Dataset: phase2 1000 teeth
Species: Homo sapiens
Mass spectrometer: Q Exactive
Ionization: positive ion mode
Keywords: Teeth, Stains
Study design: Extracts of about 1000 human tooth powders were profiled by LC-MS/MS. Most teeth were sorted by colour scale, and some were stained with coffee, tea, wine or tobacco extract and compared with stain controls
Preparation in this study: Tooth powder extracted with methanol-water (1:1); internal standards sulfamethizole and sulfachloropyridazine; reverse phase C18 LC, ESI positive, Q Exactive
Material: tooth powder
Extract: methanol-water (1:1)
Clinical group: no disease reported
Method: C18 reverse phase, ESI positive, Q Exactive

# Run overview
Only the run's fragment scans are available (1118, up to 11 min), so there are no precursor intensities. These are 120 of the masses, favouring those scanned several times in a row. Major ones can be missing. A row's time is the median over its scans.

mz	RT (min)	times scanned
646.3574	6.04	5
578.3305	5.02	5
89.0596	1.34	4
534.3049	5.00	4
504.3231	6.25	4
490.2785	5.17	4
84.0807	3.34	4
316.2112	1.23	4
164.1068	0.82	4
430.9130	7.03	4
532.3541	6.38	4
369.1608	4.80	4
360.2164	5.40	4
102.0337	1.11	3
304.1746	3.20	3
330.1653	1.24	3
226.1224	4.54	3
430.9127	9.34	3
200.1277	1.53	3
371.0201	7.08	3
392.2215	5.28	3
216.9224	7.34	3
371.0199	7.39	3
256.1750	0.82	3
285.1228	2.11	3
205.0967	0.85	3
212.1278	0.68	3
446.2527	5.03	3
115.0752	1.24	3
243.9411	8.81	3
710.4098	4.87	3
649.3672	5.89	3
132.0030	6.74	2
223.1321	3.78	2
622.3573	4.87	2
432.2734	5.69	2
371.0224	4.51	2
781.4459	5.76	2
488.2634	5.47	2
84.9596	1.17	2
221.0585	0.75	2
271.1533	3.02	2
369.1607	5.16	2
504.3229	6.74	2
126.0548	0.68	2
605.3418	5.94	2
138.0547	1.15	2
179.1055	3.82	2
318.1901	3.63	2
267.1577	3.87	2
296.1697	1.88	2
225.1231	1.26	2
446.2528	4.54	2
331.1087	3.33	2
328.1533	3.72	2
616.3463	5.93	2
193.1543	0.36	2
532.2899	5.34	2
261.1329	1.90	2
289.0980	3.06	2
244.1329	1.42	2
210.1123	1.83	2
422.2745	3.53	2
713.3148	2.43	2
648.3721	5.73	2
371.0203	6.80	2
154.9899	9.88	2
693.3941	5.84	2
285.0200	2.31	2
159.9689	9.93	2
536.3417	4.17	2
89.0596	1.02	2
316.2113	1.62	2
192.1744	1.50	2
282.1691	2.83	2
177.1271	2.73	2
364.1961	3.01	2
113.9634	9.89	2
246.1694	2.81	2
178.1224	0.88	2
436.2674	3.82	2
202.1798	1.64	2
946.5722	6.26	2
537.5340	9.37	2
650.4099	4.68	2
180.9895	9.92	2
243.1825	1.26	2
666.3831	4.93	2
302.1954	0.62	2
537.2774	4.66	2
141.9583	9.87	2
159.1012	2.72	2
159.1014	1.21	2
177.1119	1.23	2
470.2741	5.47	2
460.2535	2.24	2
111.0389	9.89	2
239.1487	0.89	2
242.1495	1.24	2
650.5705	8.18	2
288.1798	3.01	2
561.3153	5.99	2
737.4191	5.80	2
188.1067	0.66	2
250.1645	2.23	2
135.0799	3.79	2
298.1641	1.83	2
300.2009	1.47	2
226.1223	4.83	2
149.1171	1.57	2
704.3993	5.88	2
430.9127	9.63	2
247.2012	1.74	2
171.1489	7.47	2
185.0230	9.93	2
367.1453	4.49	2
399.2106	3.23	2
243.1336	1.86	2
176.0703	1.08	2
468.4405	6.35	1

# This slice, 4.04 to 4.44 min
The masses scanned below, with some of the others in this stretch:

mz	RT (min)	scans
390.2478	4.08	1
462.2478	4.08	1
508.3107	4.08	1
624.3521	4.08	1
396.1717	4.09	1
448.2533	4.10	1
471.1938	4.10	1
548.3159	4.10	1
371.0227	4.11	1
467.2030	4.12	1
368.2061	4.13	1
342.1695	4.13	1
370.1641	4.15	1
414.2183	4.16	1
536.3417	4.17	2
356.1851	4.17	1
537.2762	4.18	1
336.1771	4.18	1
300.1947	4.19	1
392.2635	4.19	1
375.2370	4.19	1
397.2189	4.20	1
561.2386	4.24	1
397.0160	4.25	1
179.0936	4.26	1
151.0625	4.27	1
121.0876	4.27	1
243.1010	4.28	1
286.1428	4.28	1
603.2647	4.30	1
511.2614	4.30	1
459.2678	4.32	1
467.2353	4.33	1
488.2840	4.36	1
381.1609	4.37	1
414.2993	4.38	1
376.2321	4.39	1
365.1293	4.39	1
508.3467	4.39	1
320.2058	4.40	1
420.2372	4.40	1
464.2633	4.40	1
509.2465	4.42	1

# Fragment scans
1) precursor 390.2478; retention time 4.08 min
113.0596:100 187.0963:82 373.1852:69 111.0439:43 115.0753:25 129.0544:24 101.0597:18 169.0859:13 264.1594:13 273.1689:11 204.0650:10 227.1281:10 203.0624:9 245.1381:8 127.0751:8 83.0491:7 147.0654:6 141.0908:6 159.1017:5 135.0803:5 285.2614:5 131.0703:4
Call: Tentative composition C19H36NO7+.
Peak formulas, by exact mass: m/z 273.1689 C14H25O5+; m/z 245.1381 C12H21O5+; m/z 227.1281 C12H19O4+; m/z 204.0650 C11H10NO3+; m/z 187.0963 C9H15O4+; m/z 169.0859 C9H13O3+; m/z 159.1017 C8H15O3+; m/z 147.0654 C6H11O4+; m/z 141.0908 C8H13O2+; m/z 135.0803 C9H11O+; m/z 131.0703 C6H11O3+; m/z 129.0544 C6H9O3+; m/z 127.0751 C7H11O2+; m/z 115.0753 C6H11O2+; m/z 113.0596 C6H9O2+; m/z 111.0439 C6H7O2+; m/z 101.0597 C5H9O2+; m/z 83.0491 C5H7O+

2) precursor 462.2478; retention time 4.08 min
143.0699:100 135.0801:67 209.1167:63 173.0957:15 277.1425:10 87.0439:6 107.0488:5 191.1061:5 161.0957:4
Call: Ion formula C25H36NO7+; adduct and structure open.
Peak formulas, by exact mass: m/z 277.1425 C16H21O4+; m/z 209.1167 C12H17O3+; m/z 191.1061 C12H15O2+; m/z 173.0957 C12H13O+; m/z 143.0699 C7H11O3+; m/z 135.0801 C9H11O+; m/z 107.0488 C7H7O+; m/z 87.0439 C4H7O2+

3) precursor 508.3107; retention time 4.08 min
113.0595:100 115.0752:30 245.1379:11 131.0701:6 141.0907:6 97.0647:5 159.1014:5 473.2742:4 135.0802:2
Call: Tentative composition C24H46NO10+.
Peak formulas, by exact mass: m/z 245.1379 C12H21O5+; m/z 159.1014 C8H15O3+; m/z 141.0907 C8H13O2+; m/z 131.0701 C6H11O3+; m/z 115.0752 C6H11O2+; m/z 113.0595 C6H9O2+; m/z 97.0647 C6H9O+

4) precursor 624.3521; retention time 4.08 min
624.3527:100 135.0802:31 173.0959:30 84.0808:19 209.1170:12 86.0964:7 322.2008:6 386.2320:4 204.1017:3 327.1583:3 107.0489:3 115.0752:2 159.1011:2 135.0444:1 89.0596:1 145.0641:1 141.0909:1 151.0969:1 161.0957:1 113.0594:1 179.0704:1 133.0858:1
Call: Candidate ion formulas, none certain: C36H50NO8+, score 0.72. If C36H50NO8+: peaks explained: 386.2320 C23H32NO4+, 327.1583 C20H23O4+, 322.2008 C18H28NO4+, 209.1170 C12H17O3+, 204.1017 C12H14NO2+, 173.0959 C12H13O+, 159.1011 C8H15O3+, 135.0802 C9H11O+, 135.0444 C8H7O2+, 115.0752 C6H11O2+, 107.0489 C7H7O+, 86.0964 C5H12N+, 84.0808 C5H10N+. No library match.

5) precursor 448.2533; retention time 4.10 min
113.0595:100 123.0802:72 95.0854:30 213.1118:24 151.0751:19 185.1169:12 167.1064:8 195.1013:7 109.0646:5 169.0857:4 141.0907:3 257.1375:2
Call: Ion C21H38NO9+, likely [M+NH4]+ of C21H34O9; structure open.
Peak formulas, by exact mass: m/z 213.1118 C11H17O4+; m/z 195.1013 C11H15O3+; m/z 185.1169 C10H17O3+; m/z 167.1064 C10H15O2+; m/z 151.0751 C9H11O2+; m/z 123.0802 C8H11O+; m/z 113.0595 C6H9O2+; m/z 109.0646 C7H9O+; m/z 95.0854 C7H11+

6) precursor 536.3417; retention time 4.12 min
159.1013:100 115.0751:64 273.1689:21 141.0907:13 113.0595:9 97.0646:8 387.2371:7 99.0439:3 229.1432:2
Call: Ion C26H50NO10+, likely [M+NH4]+ of C26H46O10; structure open. Class: Fatty Acyls.
Peak formulas, by exact mass: m/z 387.2371 C20H35O7+; m/z 273.1689 C14H25O5+; m/z 159.1013 C8H15O3+; m/z 141.0907 C8H13O2+; m/z 115.0751 C6H11O2+; m/z 113.0595 C6H9O2+; m/z 97.0646 C6H9O+
Ranked candidates for C26H46O10 [M+NH4]+: O=C(CCCCCO)OCCCCCC(=O)OCCOC(=O)CCCCCOC(=O)CCCCCO (0.44); O=C(CCCCCO)OCCCCCC(=O)OCCCCCC(=O)OCCOC(=O)CCCCCO (in silico) (0.04); none of these (0.52)

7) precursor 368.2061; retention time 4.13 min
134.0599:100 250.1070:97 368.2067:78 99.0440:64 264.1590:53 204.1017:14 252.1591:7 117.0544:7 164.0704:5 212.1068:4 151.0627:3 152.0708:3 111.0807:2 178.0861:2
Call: Ion formula C19H30NO6+; adduct and structure open. Class: Benzene and substituted derivatives.
Peak formulas, by exact mass: m/z 368.2067 C19H30NO6+ (precursor); m/z 264.1590 C15H22NO3+; m/z 252.1591 C14H22NO3+; m/z 250.1070 C13H16NO4+; m/z 204.1017 C12H14NO2+; m/z 164.0704 C9H10NO2+; m/z 134.0599 C8H8NO+; m/z 117.0544 C5H9O3+; m/z 99.0440 C5H7O2+

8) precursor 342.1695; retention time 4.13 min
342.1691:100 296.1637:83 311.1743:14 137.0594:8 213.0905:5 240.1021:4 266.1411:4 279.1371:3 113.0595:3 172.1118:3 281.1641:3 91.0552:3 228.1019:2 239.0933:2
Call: Ion formula C20H24NO4+; adduct and structure open.
Peak formulas, by exact mass: m/z 342.1691 C20H24NO4+ (precursor); m/z 296.1637 C19H22NO2+ (CH2O2 lost); m/z 240.1021 C15H14NO2+; m/z 213.0905 C14H13O2+; m/z 137.0594 C8H9O2+

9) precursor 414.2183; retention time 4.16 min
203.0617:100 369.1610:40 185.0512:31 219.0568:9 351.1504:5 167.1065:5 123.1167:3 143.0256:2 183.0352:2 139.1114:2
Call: Mass differences fit C2H7N to 369.1610. Candidate ion formulas, none certain: C24H33NO3P+, score 0.36. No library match.

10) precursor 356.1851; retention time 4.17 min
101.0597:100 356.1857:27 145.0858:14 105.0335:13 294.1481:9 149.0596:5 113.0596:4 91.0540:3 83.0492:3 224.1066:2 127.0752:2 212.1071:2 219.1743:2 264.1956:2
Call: Ion formula C21H26NO4+; adduct and structure open.
Peak formulas, by exact mass: m/z 356.1857 C21H26NO4+ (precursor); m/z 294.1481 C19H20NO2+ (C2H6O2 lost); m/z 149.0596 C9H9O2+; m/z 145.0858 C7H13O3+; m/z 105.0335 C7H5O+; m/z 101.0597 C5H9O2+

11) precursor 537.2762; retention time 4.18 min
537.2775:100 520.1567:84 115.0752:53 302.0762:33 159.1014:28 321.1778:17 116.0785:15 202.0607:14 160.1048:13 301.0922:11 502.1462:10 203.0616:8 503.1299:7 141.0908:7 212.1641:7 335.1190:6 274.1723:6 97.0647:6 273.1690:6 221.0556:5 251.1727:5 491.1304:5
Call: By mass alone: 159.1014 C8H15O3+, 141.0908 C8H13O2+, 115.0752 C6H11O2+, 97.0647 C6H9O+. No confident formula. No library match.

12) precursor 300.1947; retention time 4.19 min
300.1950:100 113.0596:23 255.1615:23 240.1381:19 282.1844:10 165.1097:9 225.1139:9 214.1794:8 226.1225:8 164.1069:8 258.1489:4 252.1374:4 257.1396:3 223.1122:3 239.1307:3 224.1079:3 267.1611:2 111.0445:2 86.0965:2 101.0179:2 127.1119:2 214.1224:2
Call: Ion C19H26NO2+, likely [M+H]+ of C19H25NO2; structure open.
Peak formulas, by exact mass: m/z 300.1950 C19H26NO2+ (precursor); m/z 282.1844 C19H24NO+ (H2O lost); m/z 258.1489 C16H20NO2+ (C3H6 lost); m/z 255.1615 C17H21NO+•; m/z 252.1374 C17H18NO+; m/z 240.1381 C16H18NO+ (C3H8O lost); m/z 239.1307 C16H17NO+•; m/z 226.1225 C15H16NO+ (C4H10O lost); m/z 225.1139 C15H15NO+•; m/z 223.1122 C16H15O+; m/z 214.1224 C14H16NO+ (C5H10O lost); m/z 164.1069 C10H14NO+; m/z 127.1119 C8H15O+; m/z 113.0596 C6H9O2+; m/z 111.0445 C6H7O2+; m/z 86.0965 C5H12N+

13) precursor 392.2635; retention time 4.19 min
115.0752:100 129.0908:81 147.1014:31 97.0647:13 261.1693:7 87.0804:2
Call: Ion C19H38NO7+, likely [M+NH4]+ of C19H34O7; structure open.
Peak formulas, by exact mass: m/z 261.1693 C13H25O5+; m/z 147.1014 C7H15O3+; m/z 129.0908 C7H13O2+; m/z 115.0752 C6H11O2+; m/z 97.0647 C6H9O+

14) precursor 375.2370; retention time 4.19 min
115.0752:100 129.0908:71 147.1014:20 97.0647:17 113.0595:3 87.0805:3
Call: Appears at about the same time as scan 13, and together they fit one molecule, C19H34O7, as [M+NH4]+ there and [M+H]+ here. The ion is then C19H35O7+.
Peak formulas, by exact mass: m/z 147.1014 C7H15O3+; m/z 129.0908 C7H13O2+; m/z 115.0752 C6H11O2+; m/z 97.0647 C6H9O+

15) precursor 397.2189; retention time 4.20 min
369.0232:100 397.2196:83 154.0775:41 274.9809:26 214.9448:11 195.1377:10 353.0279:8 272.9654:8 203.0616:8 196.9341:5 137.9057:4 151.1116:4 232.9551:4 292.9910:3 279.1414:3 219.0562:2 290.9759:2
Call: Elutes with scan 13, and together they fit one molecule, C19H34O7, as [M+NH4]+ there and [M+Na]+ here. That would make the ion C19H34NaO7+.

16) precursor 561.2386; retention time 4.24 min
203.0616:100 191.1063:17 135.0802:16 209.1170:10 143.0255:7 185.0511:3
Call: Candidate ion formulas, none certain: C32H34FN2O6+, score 0.80; C33H38O6P+, score 0.18. Top candidate: [M+H]+ of C32H33FN2O6. If C32H34FN2O6+: assigned product ions: 209.1170 C12H17O3+, 203.0616 C11H8FN2O+, 191.1063 C12H15O2+, 143.0255 C5H4FN2O2+, 135.0802 C9H11O+. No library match.

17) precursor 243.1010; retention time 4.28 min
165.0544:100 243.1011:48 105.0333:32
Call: Ion C15H15O3+, likely [M+H]+ of C15H14O3; structure open. Class: Benzene and substituted derivatives.
Peak formulas, by exact mass: m/z 243.1011 C15H15O3+ (precursor); m/z 165.0544 C9H9O3+ (C6H6 lost); m/z 105.0333 C7H5O+

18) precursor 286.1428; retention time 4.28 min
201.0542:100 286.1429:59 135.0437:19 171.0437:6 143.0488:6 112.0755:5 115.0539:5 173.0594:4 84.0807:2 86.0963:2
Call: C17H19NO3, seen as [M+H]+. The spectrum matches Piperine, O=C(C=CC=Cc1ccc2c(c1)OCO2)N1CCCCC1 (MSI level 2).
Peak formulas, by exact mass: m/z 286.1429 C17H20NO3+ (precursor); m/z 201.0542 C12H9O3+ from *C(=O)C=CC=Cc1ccc2c(c1)OCO2; m/z 173.0594 C11H9O2+ from *C=CC=Cc1ccc2c(c1)OCO2; m/z 171.0437 C11H7O2+; m/z 143.0488 C10H7O+; m/z 135.0437 C8H7O2+; m/z 115.0539 C9H7+; m/z 112.0755 C6H10NO+ from *C(=O)N1CCCCC1; m/z 86.0963 C5H12N+ from *N1CCCCC1; m/z 84.0807 C5H10N+ tetrahydropyridinium (piperidine type)

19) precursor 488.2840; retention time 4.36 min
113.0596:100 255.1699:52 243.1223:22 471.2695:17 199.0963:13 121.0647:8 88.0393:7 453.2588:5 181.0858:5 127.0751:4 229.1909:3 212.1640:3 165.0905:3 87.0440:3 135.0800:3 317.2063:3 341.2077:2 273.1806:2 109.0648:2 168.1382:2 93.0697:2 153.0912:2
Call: Ion C24H42NO9+, likely [M+NH4]+ of C24H38O9; structure open.
Peak formulas, by exact mass: m/z 243.1223 C12H19O5+; m/z 199.0963 C10H15O4+; m/z 181.0858 C10H13O3+; m/z 127.0751 C7H11O2+; m/z 121.0647 C8H9O+; m/z 113.0596 C6H9O2+
Ranked candidates for C24H38O9 [M+NH4]+: C=C(C)C(=O)OCCOCCOCCOCCOCCOCCOCCOc1ccccc1 (0.35); none of these (0.65)

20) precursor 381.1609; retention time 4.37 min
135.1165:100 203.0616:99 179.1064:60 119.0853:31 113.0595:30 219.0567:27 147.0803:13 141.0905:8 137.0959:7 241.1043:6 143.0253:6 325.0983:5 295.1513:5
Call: By mass alone: 141.0905 C8H13O2+, 137.0959 C9H13O+, 135.1165 C10H15+, 119.0853 C9H11+, 113.0595 C6H9O2+. Candidate ion formulas, none certain: C24H26ClO2+, score 0.37. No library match.

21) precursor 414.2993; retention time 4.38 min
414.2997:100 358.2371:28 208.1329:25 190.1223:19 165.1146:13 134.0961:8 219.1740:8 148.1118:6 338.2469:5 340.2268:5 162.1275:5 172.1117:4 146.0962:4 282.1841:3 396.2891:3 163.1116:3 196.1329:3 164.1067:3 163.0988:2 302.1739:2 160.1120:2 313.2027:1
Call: Ion formula C26H40NO3+; adduct and structure open.
Peak formulas, by exact mass: m/z 414.2997 C26H40NO3+ (precursor); m/z 396.2891 C26H38NO2+ (H2O lost); m/z 358.2371 C22H32NO3+ (C4H8 lost); m/z 340.2268 C22H30NO2+ (C4H10O lost); m/z 338.2469 C23H32NO+ (C3H8O2 lost); m/z 302.1739 C18H24NO3+; m/z 282.1841 C19H24NO+; m/z 219.1740 C15H23O+; m/z 208.1329 C12H18NO2+; m/z 196.1329 C11H18NO2+; m/z 190.1223 C12H16NO+; m/z 172.1117 C12H14N+; m/z 165.1146 C10H15NO+•; m/z 164.1067 C10H14NO+; m/z 163.1116 C11H15O+; m/z 162.1275 C11H16N+; m/z 160.1120 C11H14N+; m/z 148.1118 C10H14N+; m/z 146.0962 C10H12N+; m/z 134.0961 C9H12N+

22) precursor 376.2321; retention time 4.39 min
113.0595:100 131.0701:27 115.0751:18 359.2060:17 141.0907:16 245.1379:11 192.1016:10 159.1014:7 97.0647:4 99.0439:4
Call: Tentative composition C18H34NO7+.
Peak formulas, by exact mass: m/z 359.2060 C18H31O7+ (NH3 lost); m/z 245.1379 C12H21O5+; m/z 192.1016 C11H14NO2+; m/z 159.1014 C8H15O3+; m/z 141.0907 C8H13O2+; m/z 131.0701 C6H11O3+; m/z 115.0751 C6H11O2+; m/z 113.0595 C6H9O2+; m/z 97.0647 C6H9O+

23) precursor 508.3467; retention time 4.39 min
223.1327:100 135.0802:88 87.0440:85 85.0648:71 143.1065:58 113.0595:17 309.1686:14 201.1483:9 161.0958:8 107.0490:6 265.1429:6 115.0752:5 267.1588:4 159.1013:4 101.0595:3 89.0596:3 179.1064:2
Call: Candidate ion formulas, none certain: C25H50NO9+, score 0.82. Top candidate: [M+NH4]+ of C25H46O9. If C25H50NO9+: assigned ions: 265.1429 C15H21O4+, 223.1327 C13H19O3+, 201.1483 C11H21O3+, 161.0958 C11H13O+, 143.1065 C8H15O2+, 135.0802 C9H11O+, 115.0752 C6H11O2+, 113.0595 C6H9O2+, 107.0490 C7H7O+, 87.0440 C4H7O2+, 85.0648 C5H9O+. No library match.

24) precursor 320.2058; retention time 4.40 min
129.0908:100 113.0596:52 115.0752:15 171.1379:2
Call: Tentative composition C15H30NO6+.
Peak formulas, by exact mass: m/z 129.0908 C7H13O2+; m/z 115.0752 C6H11O2+; m/z 113.0596 C6H9O2+

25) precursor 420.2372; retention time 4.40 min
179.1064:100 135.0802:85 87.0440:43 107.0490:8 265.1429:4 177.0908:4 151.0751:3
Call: Ion formula C23H34NO6+; adduct and structure open.
Peak formulas, by exact mass: m/z 265.1429 C15H21O4+; m/z 179.1064 C11H15O2+; m/z 177.0908 C11H13O2+; m/z 135.0802 C9H11O+; m/z 107.0490 C7H7O+; m/z 87.0440 C4H7O2+

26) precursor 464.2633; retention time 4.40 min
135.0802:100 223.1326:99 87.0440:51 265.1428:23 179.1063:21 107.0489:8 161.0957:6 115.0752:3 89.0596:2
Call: Ion C25H38NO7+, likely [M+NH4]+ of C25H34O7; structure open.
Peak formulas, by exact mass: m/z 265.1428 C15H21O4+; m/z 223.1326 C13H19O3+; m/z 179.1063 C11H15O2+; m/z 161.0957 C11H13O+; m/z 135.0802 C9H11O+; m/z 107.0489 C7H7O+; m/z 87.0440 C4H7O2+

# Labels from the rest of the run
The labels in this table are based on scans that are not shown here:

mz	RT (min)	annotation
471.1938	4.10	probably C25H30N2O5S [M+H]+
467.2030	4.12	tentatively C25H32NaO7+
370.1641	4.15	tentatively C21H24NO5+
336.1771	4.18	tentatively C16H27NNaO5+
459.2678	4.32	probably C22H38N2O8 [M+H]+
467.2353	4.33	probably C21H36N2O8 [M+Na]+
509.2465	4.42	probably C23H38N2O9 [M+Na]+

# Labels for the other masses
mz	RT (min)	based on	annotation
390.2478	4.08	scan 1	tentatively C19H36NO7+
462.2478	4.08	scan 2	C25H36NO7+
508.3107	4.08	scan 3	tentatively C24H46NO10+
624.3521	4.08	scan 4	not assigned
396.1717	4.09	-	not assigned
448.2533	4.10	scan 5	probably C21H34O9 [M+NH4]+
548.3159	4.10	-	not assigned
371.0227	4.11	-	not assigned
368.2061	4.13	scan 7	C19H30NO6+
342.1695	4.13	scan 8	C20H24NO4+
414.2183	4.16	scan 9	not assigned
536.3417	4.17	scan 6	probably C26H46O10 [M+NH4]+
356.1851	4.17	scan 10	C21H26NO4+
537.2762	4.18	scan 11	not assigned
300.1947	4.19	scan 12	probably C19H25NO2 [M+H]+
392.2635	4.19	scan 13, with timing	probably [M+NH4]+ of the molecule that gives 375.2370 (C19H34O7)
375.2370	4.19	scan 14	probably C19H34O7 [M+H]+
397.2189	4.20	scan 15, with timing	probably [M+Na]+ of the molecule that gives 375.2370 (C19H34O7)
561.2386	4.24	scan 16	not assigned
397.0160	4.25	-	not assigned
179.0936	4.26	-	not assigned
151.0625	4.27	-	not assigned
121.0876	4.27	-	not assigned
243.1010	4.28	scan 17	probably C15H14O3 [M+H]+
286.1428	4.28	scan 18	putatively Piperine, C17H19NO3 [M+H]+
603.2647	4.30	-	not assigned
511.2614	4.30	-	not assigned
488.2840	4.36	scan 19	probably C24H38O9 [M+NH4]+
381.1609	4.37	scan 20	not assigned
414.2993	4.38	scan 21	C26H40NO3+
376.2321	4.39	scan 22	tentatively C18H34NO7+
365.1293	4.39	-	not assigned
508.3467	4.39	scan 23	not assigned
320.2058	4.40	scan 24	tentatively C15H30NO6+
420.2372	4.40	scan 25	C23H34NO6+
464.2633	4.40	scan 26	probably C25H34O7 [M+NH4]+

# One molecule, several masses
- At 4.19 min, 3 masses probably come from one molecule, C19H34O7: 375.2370 [M+H]+, 397.2189 [M+Na]+ and 392.2635 [M+NH4]+.